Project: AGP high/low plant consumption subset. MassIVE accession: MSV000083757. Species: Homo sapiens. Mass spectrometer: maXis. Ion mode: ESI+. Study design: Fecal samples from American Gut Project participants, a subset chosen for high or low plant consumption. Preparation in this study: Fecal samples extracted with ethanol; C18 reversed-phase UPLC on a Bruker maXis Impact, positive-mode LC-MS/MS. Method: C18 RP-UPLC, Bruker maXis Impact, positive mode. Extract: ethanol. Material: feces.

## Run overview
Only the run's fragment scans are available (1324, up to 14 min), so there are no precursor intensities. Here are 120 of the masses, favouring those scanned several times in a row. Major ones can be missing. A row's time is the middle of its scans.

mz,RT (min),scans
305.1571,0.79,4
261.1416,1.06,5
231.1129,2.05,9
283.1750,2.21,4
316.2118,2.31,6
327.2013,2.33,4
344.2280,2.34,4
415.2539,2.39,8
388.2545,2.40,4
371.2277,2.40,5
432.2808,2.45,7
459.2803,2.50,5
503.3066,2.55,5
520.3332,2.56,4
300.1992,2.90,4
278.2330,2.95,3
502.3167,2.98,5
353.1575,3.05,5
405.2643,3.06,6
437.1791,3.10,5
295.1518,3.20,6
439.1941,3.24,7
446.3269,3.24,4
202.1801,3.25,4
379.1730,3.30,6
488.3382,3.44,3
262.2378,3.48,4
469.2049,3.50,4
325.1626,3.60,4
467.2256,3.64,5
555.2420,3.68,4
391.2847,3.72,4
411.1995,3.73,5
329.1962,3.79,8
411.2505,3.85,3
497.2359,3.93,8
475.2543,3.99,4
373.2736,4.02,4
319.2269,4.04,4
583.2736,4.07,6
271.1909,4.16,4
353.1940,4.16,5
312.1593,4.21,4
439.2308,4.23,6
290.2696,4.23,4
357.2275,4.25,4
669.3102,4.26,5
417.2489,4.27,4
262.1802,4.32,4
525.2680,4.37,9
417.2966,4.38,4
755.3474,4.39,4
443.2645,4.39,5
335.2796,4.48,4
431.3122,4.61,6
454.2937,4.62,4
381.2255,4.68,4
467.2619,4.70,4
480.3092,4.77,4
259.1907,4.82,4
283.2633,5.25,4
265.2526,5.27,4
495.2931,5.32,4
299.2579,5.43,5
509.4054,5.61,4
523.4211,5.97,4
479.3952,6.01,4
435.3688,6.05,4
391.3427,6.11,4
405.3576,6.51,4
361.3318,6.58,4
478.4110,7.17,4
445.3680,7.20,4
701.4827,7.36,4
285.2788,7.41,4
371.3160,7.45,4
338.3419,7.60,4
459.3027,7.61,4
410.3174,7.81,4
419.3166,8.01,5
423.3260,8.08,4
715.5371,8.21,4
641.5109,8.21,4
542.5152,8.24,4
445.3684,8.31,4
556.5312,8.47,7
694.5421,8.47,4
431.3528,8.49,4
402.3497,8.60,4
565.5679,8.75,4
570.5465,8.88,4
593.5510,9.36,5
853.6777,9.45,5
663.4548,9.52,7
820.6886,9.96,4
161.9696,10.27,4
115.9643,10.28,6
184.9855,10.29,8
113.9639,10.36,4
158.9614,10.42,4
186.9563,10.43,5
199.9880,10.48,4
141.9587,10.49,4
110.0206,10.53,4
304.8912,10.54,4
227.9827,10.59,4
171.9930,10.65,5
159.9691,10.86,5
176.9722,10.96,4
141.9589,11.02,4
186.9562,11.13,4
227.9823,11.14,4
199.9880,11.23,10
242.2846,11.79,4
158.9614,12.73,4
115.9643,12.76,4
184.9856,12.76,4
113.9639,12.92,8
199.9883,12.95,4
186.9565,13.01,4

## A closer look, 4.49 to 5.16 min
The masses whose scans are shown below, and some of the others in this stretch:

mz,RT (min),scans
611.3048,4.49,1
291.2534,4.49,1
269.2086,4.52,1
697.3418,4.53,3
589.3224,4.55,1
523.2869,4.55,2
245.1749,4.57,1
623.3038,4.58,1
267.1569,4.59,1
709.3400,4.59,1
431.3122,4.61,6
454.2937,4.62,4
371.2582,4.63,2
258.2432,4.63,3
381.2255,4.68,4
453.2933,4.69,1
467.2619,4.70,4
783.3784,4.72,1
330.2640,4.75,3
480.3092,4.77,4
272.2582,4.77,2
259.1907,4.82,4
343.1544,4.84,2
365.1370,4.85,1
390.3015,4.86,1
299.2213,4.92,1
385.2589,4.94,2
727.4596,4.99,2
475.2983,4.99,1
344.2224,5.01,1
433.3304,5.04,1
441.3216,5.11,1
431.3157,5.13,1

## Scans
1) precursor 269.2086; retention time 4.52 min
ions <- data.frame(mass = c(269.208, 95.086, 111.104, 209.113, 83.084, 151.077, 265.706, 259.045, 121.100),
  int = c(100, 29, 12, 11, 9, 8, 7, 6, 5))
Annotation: Tentatively Hydroxycitronellal diethyl acetal, CCOC(CC(C)CCCC(C)(C)O)OCC (C14H30O3, [M+Na]+).

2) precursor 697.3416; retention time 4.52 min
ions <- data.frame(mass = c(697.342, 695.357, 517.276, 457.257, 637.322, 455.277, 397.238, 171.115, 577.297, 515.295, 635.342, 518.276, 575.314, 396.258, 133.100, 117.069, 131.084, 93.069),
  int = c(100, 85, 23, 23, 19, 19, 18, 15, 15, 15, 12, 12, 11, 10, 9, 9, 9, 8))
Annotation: Neutral losses: C2H4O2 to 637.322.

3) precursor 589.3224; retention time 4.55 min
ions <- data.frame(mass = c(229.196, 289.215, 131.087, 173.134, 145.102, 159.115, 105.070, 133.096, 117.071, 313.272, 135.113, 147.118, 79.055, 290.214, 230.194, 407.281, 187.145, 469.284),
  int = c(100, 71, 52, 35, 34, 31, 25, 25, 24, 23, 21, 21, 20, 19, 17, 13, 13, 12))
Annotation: By mass alone: 135.113 C5H15N2O2+, 105.070 C8H9+.

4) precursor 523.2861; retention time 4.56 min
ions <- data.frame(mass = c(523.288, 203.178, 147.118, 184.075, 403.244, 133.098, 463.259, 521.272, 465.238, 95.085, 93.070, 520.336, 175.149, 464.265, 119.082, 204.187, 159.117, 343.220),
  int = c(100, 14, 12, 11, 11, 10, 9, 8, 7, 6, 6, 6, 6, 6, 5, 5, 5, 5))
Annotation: By mass alone: 159.117 C12H15+, 147.118 C11H15+, 119.082 C4H11N2O2+, 93.070 C7H9+.

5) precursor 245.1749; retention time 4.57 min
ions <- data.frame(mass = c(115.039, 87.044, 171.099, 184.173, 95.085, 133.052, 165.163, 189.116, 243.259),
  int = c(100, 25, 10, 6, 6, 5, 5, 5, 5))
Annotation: By mass alone: 115.039 C5H7O3+, 87.044 C4H7O2+. Ranked ion formulas (unconfirmed): C13H25O4+ 0.21.

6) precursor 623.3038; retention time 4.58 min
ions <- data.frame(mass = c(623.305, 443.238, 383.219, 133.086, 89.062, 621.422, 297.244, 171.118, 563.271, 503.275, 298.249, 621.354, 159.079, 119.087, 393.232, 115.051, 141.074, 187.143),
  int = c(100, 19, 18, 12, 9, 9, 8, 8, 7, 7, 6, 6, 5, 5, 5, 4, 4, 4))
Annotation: By mass alone: 133.086 C6H13O3+.

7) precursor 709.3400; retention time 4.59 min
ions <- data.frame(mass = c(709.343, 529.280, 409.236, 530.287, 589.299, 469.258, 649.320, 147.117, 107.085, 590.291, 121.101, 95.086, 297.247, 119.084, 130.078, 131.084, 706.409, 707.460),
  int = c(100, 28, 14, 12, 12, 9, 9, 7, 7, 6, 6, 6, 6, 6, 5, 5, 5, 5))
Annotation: Best ion formula, uncertain: C34H54NaO14+.
Peaks: 95.086: C7H11+; 107.085: C8H11+; 121.101: C9H13+; 130.078: C10H10+•; 147.117: C11H15+; 409.236: C24H34NaO4+; 469.258: C26H38NaO6+; 529.280: C28H42NaO8+; 530.287: C28H43NaO8+•; 589.299: C30H46NaO10+; 649.320: C32H50NaO12+; 709.343: C34H54NaO14+ (precursor)

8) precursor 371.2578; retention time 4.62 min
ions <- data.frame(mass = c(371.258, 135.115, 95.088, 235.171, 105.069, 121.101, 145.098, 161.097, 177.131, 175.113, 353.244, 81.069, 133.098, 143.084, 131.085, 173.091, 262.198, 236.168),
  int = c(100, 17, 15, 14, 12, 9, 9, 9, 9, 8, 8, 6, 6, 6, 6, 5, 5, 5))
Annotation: Ion formula C24H35O3+; adduct and structure open.

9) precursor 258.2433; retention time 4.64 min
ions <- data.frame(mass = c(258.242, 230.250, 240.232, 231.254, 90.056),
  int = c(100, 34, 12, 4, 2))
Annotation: Neutral losses: H2O to 240.232, CO to 230.250.

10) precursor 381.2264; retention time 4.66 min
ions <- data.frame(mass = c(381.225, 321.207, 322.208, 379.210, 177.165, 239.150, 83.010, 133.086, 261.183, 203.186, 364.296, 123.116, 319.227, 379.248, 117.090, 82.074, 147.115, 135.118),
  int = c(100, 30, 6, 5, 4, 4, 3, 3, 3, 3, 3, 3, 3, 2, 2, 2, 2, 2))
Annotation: Neutral losses: C2H4O2 to 321.207. By mass alone: 133.086 C6H13O3+. Ranked ion formulas (unconfirmed): C21H33O6+ 0.08.

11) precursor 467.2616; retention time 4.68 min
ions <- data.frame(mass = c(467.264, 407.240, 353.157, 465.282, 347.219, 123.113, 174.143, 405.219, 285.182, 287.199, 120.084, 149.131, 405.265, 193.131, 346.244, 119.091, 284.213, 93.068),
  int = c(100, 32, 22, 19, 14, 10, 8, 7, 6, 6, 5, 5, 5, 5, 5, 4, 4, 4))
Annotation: Best ion formula, uncertain: C23H40NaO8+.

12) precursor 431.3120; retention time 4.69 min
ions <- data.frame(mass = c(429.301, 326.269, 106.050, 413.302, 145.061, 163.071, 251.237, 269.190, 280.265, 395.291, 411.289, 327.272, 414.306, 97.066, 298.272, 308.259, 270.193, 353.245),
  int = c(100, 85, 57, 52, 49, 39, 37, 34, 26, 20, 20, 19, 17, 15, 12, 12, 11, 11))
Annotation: Ion C22H43N2O6+, likely [M+H]+ of C22H42N2O6; structure open. Likely class: Carboxylic acids and derivatives.
Candidates for C22H42N2O6 [M+H]+, with the chance of each: N-3-hydroxy-13-methyl-hexadecanoyl glycyl-serine, CC(C)CCCCCCCCCCCC(O)CC(=O)NCC(=O)NC(CO)C(=O)O (20%); CCCCCCCCCCCCCCC(O)CC(=O)NCC(=O)NC(CO)C(=O)O (in silico) (4%); CCCC(C)CCCCCCCCCC(O)CC(=O)NCC(=O)NC(CO)C(=O)O (3%); other (73%)
Peaks: 97.066: C6H9O+; 106.050: C3H8NO3+; 145.061: C5H9N2O3+; 163.071: C5H11N2O4+; 251.237: C17H31O+; 269.190: C19H25O+; 280.265: C18H34NO+; 308.259: C19H34NO2+; 326.269: C19H36NO3+; 353.245: C19H33N2O4+; 395.291: C22H39N2O4+; 413.302: C22H41N2O5+

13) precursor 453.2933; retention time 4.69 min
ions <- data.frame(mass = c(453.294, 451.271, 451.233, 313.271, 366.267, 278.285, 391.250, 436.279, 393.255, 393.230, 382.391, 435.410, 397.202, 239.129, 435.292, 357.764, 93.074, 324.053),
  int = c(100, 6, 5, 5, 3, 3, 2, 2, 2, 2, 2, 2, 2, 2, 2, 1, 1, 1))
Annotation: Elutes with scan 12, and the two masses fit one molecule, C22H42N2O6, as [M+H]+ there and [M+Na]+ here. The ion is then C22H42N2NaO6+.

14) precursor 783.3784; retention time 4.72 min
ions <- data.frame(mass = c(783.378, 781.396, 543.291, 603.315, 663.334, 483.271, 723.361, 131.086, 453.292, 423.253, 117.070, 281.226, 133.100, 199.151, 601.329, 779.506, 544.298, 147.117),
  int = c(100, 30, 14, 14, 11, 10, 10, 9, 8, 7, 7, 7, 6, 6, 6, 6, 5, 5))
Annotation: Neutral losses: C6H12O6 to 603.315. By mass alone: 147.117 C11H15+, 117.070 C9H9+.

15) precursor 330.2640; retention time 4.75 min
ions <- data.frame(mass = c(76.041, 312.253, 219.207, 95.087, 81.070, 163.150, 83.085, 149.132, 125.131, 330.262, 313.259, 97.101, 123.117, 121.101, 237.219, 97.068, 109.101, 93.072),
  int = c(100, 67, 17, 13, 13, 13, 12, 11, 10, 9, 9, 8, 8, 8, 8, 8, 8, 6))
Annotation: Putatively 3-hydroxyhexadecanoyl glycine (C18H35NO4, [M+H]+): CCCCCCCCCCCCCC(O)CC(=O)NCC(=O)O Chain, branch and double-bond positions are not determined. Compound class: Organic acids and derivatives / Carboxylic acids and derivatives.
Peaks: 81.070: C6H9+; 83.085: C6H11+; 97.101: C7H13+; 109.101: C8H13+; 121.101: C9H13+; 123.117: C9H15+; 149.132: C11H17+; 312.253: C18H34NO3+; 330.262: C18H36NO4+ (precursor)

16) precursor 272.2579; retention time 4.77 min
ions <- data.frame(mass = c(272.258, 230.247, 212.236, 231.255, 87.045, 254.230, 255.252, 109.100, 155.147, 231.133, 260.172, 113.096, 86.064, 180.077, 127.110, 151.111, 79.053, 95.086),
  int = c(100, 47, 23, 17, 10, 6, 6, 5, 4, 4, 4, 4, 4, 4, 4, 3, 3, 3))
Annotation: Best ion formula, uncertain: C16H34NO2+.
Peaks: 87.045: C4H7O2+; 95.086: C7H11+; 113.096: C7H13O+; 230.247: C14H32NO+; 272.258: C16H34NO2+ (precursor)

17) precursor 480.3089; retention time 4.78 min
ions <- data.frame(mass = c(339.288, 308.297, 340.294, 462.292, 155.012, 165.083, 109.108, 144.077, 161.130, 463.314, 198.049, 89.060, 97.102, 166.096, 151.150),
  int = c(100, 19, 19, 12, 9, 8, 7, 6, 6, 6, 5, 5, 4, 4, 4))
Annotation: lysophosphatidylethanolamine; LPE 18:1; C23H46NO7P; [M+H]+.
Peaks: 89.060: C4H9O2+; 97.102: C7H13+

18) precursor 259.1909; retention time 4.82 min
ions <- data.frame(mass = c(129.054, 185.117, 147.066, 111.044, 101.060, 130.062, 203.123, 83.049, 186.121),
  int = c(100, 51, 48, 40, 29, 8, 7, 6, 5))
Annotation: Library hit: dibutyladipate; C14H26O4; [M+H]+; CCCCOC(=O)CCCCC(=O)OCCCC. Belongs to Lipids and lipid-like molecules / Fatty Acyls.
Peaks: 83.049: C5H7O+; 101.060: C5H9O2+; 111.044: C6H7O2+; 129.054: C6H9O3+; 147.066: C6H11O4+; 185.117: C10H17O3+

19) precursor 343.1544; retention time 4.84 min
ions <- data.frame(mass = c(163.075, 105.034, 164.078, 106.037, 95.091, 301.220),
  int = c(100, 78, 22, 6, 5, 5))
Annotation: Tentatively Di(propylene glycol) dibenzoate, CC(COCC(C)OC(=O)c1ccccc1)OC(=O)c1ccccc1 (C20H22O5, [M+H]+). Likely class: Benzene and substituted derivatives. This scan alone may not settle the call.
Candidates for C20H22O5 [M+H]+, with the chance of each: Di(propylene glycol) dibenzoate, CC(COCC(C)OC(=O)c1ccccc1)OC(=O)c1ccccc1 (64%); 2-(2-benzoyloxypropoxy)propyl benzoate, CC(COC(=O)c1ccccc1)OCC(C)OC(=O)c1ccccc1 (8%); 3-(3-benzoyloxypropoxy)propyl benzoate, O=C(OCCCOCCCOC(=O)c1ccccc1)c1ccccc1 (7%); 2-(1-benzoyloxypropan-2-yloxy)propyl benzoate, CC(COC(=O)c1ccccc1)OC(C)COC(=O)c1ccccc1 (7%); other (14%)
Peaks: 105.034: C7H5O+; 163.075: C10H11O2+

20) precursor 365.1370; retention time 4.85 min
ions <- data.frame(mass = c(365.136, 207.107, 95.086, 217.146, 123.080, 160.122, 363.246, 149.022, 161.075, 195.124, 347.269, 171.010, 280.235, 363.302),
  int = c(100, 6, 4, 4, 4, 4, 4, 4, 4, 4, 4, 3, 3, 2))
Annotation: Elutes with scan 19, and together they fit one molecule, C20H22O5, as [M+H]+ there and [M+Na]+ here. So this ion is probably C20H22NaO5+.

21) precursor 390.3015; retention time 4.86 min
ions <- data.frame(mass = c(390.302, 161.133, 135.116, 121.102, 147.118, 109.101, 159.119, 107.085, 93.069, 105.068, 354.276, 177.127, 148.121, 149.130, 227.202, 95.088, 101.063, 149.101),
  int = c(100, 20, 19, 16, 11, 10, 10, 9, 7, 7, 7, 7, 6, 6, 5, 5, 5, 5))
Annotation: Best ion formula, uncertain: C24H40NO3+.

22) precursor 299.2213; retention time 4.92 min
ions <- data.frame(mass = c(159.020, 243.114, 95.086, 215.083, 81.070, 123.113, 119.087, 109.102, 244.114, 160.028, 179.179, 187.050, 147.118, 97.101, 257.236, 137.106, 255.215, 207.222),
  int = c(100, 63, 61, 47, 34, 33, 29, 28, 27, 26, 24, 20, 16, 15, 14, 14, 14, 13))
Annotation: Ion formula C17H31O4+; adduct and structure open. This scan alone may not settle the call. Some main peaks are unassigned, so the spectrum may be mixed.

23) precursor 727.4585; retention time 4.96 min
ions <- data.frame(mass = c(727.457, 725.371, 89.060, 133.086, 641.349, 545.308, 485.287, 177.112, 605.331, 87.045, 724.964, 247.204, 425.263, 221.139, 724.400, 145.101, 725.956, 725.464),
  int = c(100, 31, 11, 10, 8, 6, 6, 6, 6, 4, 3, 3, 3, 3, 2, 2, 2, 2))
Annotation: By mass alone: 133.086 C6H13O3+, 89.060 C4H9O2+.

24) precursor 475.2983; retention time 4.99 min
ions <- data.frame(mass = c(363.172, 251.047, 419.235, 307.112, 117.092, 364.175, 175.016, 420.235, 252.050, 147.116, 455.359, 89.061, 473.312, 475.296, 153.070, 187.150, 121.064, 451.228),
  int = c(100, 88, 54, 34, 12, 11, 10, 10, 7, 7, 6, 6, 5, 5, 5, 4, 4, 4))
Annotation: Ion C28H44O4P+, likely [M+H]+ of C28H43O4P; structure open. Likely class: Organic phosphoric acids and derivatives.
Peaks: 121.064: C8H9O+; 147.116: C11H15+; 153.070: C12H9+; 175.016: C6H8O4P+; 251.047: C12H12O4P+; 363.172: C20H28O4P+; 419.235: C24H36O4P+; 475.296: C28H44O4P+ (precursor)

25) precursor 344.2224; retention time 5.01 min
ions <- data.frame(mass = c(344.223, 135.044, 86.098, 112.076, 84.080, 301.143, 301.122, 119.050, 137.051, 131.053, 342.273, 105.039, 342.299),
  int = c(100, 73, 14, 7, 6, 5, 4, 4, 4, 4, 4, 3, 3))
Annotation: Ion formula C21H30NO3+; adduct and structure open. Likely class: Benzodioxoles.
Peaks: 84.080: C5H10N+; 112.076: C6H10NO+; 119.050: C8H7O+; 135.044: C8H7O2+; 344.223: C21H30NO3+ (precursor)

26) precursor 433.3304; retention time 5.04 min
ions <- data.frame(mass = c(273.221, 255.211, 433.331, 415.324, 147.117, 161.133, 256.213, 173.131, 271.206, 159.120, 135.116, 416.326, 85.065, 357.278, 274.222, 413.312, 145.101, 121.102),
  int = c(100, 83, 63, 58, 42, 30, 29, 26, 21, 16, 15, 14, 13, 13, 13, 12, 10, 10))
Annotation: Ion C27H45O4+, likely [M+H]+ of C27H44O4; structure open.
Peaks: 85.065: C5H9O+; 121.102: C9H13+; 135.116: C10H15+; 145.101: C11H13+; 147.117: C11H15+; 161.133: C12H17+; 255.211: C19H27+; 271.206: C19H27O+; 273.221: C19H29O+; 433.331: C27H45O4+ (precursor)

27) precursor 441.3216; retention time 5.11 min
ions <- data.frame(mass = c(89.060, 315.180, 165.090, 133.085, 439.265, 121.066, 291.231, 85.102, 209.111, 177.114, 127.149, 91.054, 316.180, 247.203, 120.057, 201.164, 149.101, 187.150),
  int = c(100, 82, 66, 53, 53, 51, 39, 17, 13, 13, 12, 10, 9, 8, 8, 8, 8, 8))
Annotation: [M+H]+ of C25H44O6; a weak lead is CCCCCCC(C)(C)c1ccc(OCCOCCOCCOCCOCCO)cc1 or something close to it.
Candidates for C25H44O6 [M+H]+, with the chance of each: CCCCCCC(C)(C)c1ccc(OCCOCCOCCOCCOCCO)cc1 (21%); CCCCCCCCCc1ccc(OCCOCCOCCOCCOCCO)cc1 (12%); other (67%)
Peaks: 85.102: C6H13+; 91.054: C7H7+; 127.149: C9H19+; 201.164: C15H21+; 315.180: C16H27O6+

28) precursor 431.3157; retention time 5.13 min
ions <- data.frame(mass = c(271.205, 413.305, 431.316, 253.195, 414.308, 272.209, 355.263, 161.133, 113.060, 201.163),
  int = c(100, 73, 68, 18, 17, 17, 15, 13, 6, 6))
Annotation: Ion C27H43O4+, likely [M+H]+ of C27H42O4; structure open. Likely class: Steroids and steroid derivatives.
Peaks: 113.060: C6H9O2+; 161.133: C12H17+; 253.195: C19H25+; 271.205: C19H27O+; 413.305: C27H41O3+; 431.316: C27H43O4+ (precursor)

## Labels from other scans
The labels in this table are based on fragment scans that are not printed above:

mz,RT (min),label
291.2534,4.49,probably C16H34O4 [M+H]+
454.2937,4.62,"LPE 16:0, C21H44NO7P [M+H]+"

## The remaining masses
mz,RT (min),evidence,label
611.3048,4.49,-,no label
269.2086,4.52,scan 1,"tentatively Hydroxycitronellal diethyl acetal, C14H30O3 [M+Na]+"
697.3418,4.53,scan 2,no label
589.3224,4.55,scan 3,no label
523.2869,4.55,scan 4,no label
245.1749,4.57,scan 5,no label
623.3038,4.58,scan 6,no label
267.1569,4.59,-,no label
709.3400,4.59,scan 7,tentatively C34H54NaO14+
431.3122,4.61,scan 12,probably C22H42N2O6 [M+H]+
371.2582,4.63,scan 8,probably C24H35O3+
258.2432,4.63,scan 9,no label
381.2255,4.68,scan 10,no label
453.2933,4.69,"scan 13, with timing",probably [M+Na]+ of the molecule that gives 431.3122 (C22H42N2O6)
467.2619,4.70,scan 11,tentatively C23H40NaO8+
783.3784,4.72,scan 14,no label
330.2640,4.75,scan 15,"putatively 3-hydroxyhexadecanoyl glycine or an isomer, C18H35NO4 [M+H]+"
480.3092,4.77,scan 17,"LPE 18:1, C23H46NO7P [M+H]+"
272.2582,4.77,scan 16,tentatively C16H34NO2+
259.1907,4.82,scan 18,"putatively dibutyladipate, C14H26O4 [M+H]+, usually a lab contaminant"
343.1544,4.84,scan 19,"tentatively Di(propylene glycol) dibenzoate, C20H22O5 [M+H]+, usually a lab contaminant"
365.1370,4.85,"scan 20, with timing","probably [M+Na]+ of the molecule that gives 343.1544 (tentatively Di(propylene glycol) dibenzoate), usually a lab contaminant"
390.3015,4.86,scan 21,tentatively C24H40NO3+
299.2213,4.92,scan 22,probably C17H31O4+ (the spectrum may be mixed)
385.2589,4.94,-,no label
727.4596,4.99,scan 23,no label
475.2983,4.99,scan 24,probably C28H43O4P [M+H]+
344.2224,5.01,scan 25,C21H30NO3+
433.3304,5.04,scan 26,probably C27H44O4 [M+H]+
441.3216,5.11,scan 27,"tentatively CCCCCCC(C)(C)c1ccc(OCCOCCOCCOCCOCCO)cc1 or an isomer, C25H44O6 [M+H]+, usually a lab contaminant"
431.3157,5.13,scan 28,probably C27H42O4 [M+H]+

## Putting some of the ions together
- At 4.61 min, 2 masses probably come from one molecule, C22H42N2O6: 431.3122 [M+H]+ and 453.2933 [M+Na]+.
- At 4.84 min, 2 masses probably come from one molecule, tentatively Di(propylene glycol) dibenzoate (C20H22O5), usually a lab contaminant: 343.1544 [M+H]+ and 365.1370 [M+Na]+.